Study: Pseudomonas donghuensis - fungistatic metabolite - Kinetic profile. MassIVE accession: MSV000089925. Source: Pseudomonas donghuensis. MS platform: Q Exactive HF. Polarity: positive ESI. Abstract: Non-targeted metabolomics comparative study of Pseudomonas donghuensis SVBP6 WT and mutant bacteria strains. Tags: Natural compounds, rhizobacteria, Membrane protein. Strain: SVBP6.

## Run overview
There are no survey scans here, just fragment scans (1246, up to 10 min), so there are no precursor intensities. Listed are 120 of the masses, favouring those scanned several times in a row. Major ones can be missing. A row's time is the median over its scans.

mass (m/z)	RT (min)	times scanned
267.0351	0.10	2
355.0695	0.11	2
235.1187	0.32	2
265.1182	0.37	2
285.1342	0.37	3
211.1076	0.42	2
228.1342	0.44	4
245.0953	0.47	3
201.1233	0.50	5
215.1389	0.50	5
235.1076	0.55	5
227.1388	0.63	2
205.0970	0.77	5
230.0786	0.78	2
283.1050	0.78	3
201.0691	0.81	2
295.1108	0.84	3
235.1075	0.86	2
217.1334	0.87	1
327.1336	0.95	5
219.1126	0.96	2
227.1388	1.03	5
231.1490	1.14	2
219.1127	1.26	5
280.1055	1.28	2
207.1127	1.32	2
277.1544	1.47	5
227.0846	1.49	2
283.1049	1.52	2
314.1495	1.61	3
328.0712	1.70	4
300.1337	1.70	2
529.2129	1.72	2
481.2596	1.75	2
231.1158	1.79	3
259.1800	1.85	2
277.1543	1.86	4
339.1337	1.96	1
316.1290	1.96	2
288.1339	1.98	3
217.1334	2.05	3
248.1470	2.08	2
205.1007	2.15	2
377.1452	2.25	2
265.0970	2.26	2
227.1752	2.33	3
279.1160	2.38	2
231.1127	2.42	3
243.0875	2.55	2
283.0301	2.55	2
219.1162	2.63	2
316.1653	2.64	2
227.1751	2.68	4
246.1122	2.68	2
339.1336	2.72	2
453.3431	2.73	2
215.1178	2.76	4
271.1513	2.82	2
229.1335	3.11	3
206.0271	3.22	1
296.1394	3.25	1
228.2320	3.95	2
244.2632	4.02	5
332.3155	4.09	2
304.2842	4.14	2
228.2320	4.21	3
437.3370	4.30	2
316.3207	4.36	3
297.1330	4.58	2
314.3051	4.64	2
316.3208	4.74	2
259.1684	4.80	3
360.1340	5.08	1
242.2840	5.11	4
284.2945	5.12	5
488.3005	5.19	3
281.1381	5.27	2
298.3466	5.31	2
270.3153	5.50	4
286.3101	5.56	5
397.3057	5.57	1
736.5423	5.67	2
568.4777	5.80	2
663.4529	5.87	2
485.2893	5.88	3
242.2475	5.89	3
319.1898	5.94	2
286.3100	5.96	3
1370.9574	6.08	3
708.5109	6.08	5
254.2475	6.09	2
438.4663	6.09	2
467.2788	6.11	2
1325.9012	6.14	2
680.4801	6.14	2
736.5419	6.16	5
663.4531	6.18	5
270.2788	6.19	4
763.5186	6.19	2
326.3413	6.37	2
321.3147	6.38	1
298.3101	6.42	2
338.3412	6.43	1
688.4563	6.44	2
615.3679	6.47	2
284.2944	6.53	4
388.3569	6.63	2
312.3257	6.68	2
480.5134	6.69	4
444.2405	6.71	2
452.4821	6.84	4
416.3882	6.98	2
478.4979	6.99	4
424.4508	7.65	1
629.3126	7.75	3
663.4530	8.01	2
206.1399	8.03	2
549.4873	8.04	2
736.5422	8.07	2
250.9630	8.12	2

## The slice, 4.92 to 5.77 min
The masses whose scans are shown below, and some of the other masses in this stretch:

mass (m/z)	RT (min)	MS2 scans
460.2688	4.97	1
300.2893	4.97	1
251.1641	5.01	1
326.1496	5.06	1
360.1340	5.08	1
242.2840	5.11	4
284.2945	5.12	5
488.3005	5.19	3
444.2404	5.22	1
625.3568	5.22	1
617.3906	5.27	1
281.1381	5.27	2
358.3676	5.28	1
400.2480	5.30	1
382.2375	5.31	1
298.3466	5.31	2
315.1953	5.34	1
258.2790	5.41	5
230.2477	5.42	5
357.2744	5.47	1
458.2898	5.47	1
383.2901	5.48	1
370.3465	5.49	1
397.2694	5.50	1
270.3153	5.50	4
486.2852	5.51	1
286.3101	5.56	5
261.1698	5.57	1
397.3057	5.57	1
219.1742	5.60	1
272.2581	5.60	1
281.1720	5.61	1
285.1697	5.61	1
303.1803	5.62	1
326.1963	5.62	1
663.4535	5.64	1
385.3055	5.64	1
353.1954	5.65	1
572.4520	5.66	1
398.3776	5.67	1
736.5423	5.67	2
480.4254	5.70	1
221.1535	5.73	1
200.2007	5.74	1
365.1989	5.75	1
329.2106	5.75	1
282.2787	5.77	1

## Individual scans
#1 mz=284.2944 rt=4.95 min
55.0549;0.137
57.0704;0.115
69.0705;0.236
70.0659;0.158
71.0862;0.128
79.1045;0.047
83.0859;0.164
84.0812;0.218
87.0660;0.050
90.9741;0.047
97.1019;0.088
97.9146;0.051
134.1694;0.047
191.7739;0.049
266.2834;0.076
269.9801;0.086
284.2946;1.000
Likely formula C18H37NO ([M+H]+, ion C18H38NO+). Confidence 0.86.
Peak formulas, by exact mass:
- 55.0549 = C4H7+
- 57.0704 = C4H9+
- 69.0705 = C5H9+
- 70.0659 = C4H8N+
- 71.0862 = C5H11+
- 83.0859 = C6H11+
- 84.0812 = C5H10N+
- 97.1019 = C7H13+
- 266.2834 = C18H36N+ loss of H2O
- 284.2946 = C18H38NO+ (precursor)
Possible structures for C18H37NO [M+H]+ (probability):
- N-octadecylidenehydroxylamine, CCCCCCCCCCCCCCCCCC=NO (18%)
- other (82%)

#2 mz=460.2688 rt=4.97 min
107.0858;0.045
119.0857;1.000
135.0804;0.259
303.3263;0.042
Formula candidates: C26H38NO6+, score 0.73. Assuming C26H38NO6+: assigned ions: 135.0804 C9H11O+, 119.0857 C9H11+, 107.0858 C8H11+. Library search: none.

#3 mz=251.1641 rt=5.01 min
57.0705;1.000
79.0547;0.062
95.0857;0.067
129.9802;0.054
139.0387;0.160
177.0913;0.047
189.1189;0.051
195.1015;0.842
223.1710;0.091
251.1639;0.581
[M+H]+ of C15H22O3; best candidate, uncertain: 3,5-Di-Tert-Butyl-4-Hydroxybenzoic Acid, CC(C)(C)c1cc(C(=O)O)cc(C(C)(C)C)c1O. Confidence 0.70. Class: Benzene and substituted derivatives.
Peak formulas, by exact mass:
- 57.0705 = C4H9+
- 79.0547 = C6H7+
- 95.0857 = C7H11+
- 139.0387 = C7H7O3+
- 177.0913 = C11H13O2+ loss of C4H10O
- 195.1015 = C11H15O3+ loss of C4H8
- 251.1639 = C15H23O3+ (precursor)
Possible structures for C15H22O3 [M+H]+ (probability):
- 3,5-Di-Tert-Butyl-4-Hydroxybenzoic Acid, CC(C)(C)c1cc(C(=O)O)cc(C(C)(C)C)c1O (70%)
- other (30%)

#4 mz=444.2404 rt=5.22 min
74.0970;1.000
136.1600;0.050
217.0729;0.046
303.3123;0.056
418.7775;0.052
Ion formula probably C26H35KN3O+. Another ion of the same compound would help confirm this. Confidence 0.54.
Peak formulas, by exact mass:
- 74.0970 = C4H12N+

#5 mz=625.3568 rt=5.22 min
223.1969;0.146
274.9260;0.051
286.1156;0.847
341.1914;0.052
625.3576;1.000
Ion formula probably C32H50N4NaO7+. Another ion of the same compound would help confirm this. Confidence 0.84.
Peak formulas, by exact mass:
- 286.1156 = C13H17N3NaO3+
- 625.3576 = C32H50N4NaO7+ (precursor)

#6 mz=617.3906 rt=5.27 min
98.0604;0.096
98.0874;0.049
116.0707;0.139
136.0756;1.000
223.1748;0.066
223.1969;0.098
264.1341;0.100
Ion formula probably C33H53N4O7+. Confidence 0.53.
Peak formulas, by exact mass:
- 98.0604 = C5H8NO+
- 116.0707 = C5H10NO2+
- 136.0756 = C8H10NO+
- 264.1341 = C13H18N3O3+

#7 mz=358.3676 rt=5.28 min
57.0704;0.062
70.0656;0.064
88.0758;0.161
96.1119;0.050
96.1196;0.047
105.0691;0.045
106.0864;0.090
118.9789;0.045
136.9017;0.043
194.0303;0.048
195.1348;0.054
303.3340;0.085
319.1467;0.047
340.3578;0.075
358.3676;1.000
The ion is C22H48NO2+.

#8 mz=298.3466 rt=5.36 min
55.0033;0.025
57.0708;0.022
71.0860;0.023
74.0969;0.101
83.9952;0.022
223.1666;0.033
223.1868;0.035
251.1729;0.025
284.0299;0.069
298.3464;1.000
The ion is C20H44N+. This scan alone may not settle the call.

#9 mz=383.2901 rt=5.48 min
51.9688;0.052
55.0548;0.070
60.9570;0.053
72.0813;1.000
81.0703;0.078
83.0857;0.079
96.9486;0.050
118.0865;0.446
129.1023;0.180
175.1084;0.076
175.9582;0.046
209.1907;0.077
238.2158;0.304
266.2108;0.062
Likely formula C21H38N2O4 ([M+H]+, ion C21H39N2O4+). Confidence 0.76. Class: Carboxylic acids and derivatives.
Peak formulas, by exact mass:
- 55.0548 = C4H7+
- 72.0813 = C4H10N+
- 81.0703 = C6H9+
- 83.0857 = C6H11+
- 118.0865 = C5H12NO2+
- 129.1023 = C6H13N2O+
- 175.1084 = C7H15N2O3+
- 209.1907 = C14H25O+
- 238.2158 = C15H28NO+
- 266.2108 = C16H28NO2+

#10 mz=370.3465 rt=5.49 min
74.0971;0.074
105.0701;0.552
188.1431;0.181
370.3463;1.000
Ion formula probably C26H44N+. Confidence 0.78.
Peak formulas, by exact mass:
- 74.0971 = C4H12N+
- 105.0701 = C8H9+
- 188.1431 = C13H18N+
- 370.3463 = C26H44N+ (precursor)

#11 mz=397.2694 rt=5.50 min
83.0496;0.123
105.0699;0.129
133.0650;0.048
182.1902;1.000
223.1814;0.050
Formula candidates: C21H37N2O5+, score 0.86. If right, neutral C21H36N2O5, [M+H]+. Assuming C21H37N2O5+: fragments: 223.1814 C13H23N2O+, 182.1902 C12H24N+, 133.0650 C9H9O+, 105.0699 C8H9+, 83.0496 C5H7O+. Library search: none.

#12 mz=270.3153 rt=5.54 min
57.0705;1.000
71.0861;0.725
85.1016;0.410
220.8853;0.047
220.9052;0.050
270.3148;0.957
The ion is C18H40N+. Confidence 1.00. Class: Organonitrogen compounds.
Peak formulas, by exact mass:
- 57.0705 = C4H9+
- 71.0861 = C5H11+
- 85.1016 = C6H13+
- 270.3148 = C18H40N+ (precursor)

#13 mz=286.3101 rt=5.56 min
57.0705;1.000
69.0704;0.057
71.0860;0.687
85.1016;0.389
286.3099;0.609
The ion is C18H40NO+. Confidence 1.00.
Peak formulas, by exact mass:
- 57.0705 = C4H9+
- 69.0704 = C5H9+
- 71.0860 = C5H11+
- 85.1016 = C6H13+
- 286.3099 = C18H40NO+ (precursor)

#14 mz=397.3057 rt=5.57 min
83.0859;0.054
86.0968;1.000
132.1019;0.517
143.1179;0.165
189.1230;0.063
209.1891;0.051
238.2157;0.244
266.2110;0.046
Likely formula C22H40N2O4 ([M+H]+, ion C22H41N2O4+). Confidence 0.83. Class: Carboxylic acids and derivatives.
Peak formulas, by exact mass:
- 83.0859 = C6H11+
- 86.0968 = C5H12N+
- 132.1019 = C6H14NO2+
- 143.1179 = C7H15N2O+
- 189.1230 = C8H17N2O3+
- 238.2157 = C15H28NO+
- 266.2110 = C16H28NO2+

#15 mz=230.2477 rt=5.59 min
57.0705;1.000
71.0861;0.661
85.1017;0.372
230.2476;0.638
The ion is C14H32NO+. Confidence 1.00.
Peak formulas, by exact mass:
- 57.0705 = C4H9+
- 71.0861 = C5H11+
- 85.1017 = C6H13+
- 230.2476 = C14H32NO+ (precursor)

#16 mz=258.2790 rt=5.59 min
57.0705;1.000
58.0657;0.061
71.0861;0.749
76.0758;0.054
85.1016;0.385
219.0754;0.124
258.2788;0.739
The ion is C16H36NO+. Confidence 1.00.
Peak formulas, by exact mass:
- 57.0705 = C4H9+
- 58.0657 = C3H8N+
- 71.0861 = C5H11+
- 76.0758 = C3H10NO+
- 85.1016 = C6H13+
- 258.2788 = C16H36NO+ (precursor)

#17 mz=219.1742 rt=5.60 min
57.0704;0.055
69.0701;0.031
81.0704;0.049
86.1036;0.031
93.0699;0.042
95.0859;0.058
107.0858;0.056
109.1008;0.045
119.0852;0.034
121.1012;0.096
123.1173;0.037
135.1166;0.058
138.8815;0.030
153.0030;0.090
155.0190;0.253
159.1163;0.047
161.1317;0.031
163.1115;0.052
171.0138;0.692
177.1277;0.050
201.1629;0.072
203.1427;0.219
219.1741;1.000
The ion is C15H23O+.

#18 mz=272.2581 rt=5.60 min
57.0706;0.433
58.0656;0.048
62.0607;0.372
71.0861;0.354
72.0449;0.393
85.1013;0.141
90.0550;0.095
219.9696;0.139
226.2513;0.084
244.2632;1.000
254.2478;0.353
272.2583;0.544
Likely formula C16H33NO2 ([M+H]+, ion C16H34NO2+). Confidence 0.88.
Peak formulas, by exact mass:
- 57.0706 = C4H9+
- 58.0656 = C3H8N+
- 62.0607 = C2H8NO+
- 71.0861 = C5H11+
- 72.0449 = C3H6NO+
- 85.1013 = C6H13+
- 90.0550 = C3H8NO2+
- 244.2632 = C15H34NO+ loss of CO
- 254.2478 = C16H32NO+ loss of H2O
- 272.2583 = C16H34NO2+ (precursor)

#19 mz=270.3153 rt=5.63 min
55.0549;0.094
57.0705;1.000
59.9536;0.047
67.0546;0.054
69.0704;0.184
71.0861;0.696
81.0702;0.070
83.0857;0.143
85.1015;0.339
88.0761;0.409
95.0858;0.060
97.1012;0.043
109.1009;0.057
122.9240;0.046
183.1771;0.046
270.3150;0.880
The ion is C18H40N+. Confidence 1.00. Class: Organonitrogen compounds.
Peak formulas, by exact mass:
- 55.0549 = C4H7+
- 57.0705 = C4H9+
- 69.0704 = C5H9+
- 71.0861 = C5H11+
- 83.0857 = C6H11+
- 85.1015 = C6H13+
- 97.1012 = C7H13+
- 270.3150 = C18H40N+ (precursor)

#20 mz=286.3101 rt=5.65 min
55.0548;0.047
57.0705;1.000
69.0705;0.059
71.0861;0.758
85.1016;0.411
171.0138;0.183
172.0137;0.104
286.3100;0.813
The ion is C18H40NO+. Confidence 1.00.
Peak formulas, by exact mass:
- 55.0548 = C4H7+
- 57.0705 = C4H9+
- 69.0705 = C5H9+
- 71.0861 = C5H11+
- 85.1016 = C6H13+
- 286.3100 = C18H40NO+ (precursor)

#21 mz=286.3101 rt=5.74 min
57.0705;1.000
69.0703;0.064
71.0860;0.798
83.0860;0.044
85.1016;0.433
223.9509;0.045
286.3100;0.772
The ion is C18H40NO+. Confidence 1.00.
Peak formulas, by exact mass:
- 57.0705 = C4H9+
- 69.0703 = C5H9+
- 71.0860 = C5H11+
- 83.0860 = C6H11+
- 85.1016 = C6H13+
- 286.3100 = C18H40NO+ (precursor)

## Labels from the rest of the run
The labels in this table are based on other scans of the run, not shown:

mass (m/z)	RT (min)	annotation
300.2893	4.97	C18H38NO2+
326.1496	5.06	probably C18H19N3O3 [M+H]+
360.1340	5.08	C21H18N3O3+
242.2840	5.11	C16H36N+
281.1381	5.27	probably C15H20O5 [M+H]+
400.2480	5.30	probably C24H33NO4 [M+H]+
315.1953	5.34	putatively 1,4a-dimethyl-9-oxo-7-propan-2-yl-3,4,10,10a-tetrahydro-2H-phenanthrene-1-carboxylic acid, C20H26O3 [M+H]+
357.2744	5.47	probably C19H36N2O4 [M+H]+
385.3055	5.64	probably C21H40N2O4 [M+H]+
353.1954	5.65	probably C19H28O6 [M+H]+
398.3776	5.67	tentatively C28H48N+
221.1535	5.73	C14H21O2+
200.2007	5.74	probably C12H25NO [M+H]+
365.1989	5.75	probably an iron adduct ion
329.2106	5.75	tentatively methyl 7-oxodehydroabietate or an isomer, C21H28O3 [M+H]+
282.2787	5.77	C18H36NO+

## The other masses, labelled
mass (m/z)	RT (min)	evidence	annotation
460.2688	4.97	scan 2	no label
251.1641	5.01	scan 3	tentatively 3,5-Di-Tert-Butyl-4-Hydroxybenzoic Acid, C15H22O3 [M+H]+, usually a lab contaminant
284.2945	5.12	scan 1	probably C18H37NO [M+H]+
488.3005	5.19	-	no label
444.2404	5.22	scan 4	tentatively C26H35KN3O+
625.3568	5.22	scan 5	tentatively C32H50N4NaO7+
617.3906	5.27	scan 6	tentatively C33H53N4O7+
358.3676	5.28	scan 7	probably C22H48NO2+
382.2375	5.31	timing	probably [M+H-H2O]+ of the molecule that gives 400.2480 (C24H33NO4)
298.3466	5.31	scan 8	probably C20H44N+
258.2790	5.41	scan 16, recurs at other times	C16H36NO+ (perhaps background, or a peak's tail)
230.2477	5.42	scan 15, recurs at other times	C14H32NO+ (perhaps background, or a peak's tail)
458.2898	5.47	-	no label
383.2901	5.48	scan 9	probably C21H38N2O4 [M+H]+
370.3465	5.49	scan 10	tentatively C26H44N+
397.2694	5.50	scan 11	no label
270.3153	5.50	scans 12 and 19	C18H40N+
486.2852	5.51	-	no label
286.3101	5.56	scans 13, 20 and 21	C18H40NO+
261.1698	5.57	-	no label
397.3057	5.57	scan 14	probably C22H40N2O4 [M+H]+
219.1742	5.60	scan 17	probably C15H23O+
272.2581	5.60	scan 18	probably C16H33NO2 [M+H]+
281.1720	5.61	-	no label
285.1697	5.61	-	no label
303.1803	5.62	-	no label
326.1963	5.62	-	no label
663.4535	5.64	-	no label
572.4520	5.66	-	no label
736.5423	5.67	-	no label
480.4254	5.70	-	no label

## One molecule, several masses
- At 5.30 min, 2 masses probably come from one molecule, C24H33NO4: 400.2480 [M+H]+ and 382.2375 [M+H-H2O]+.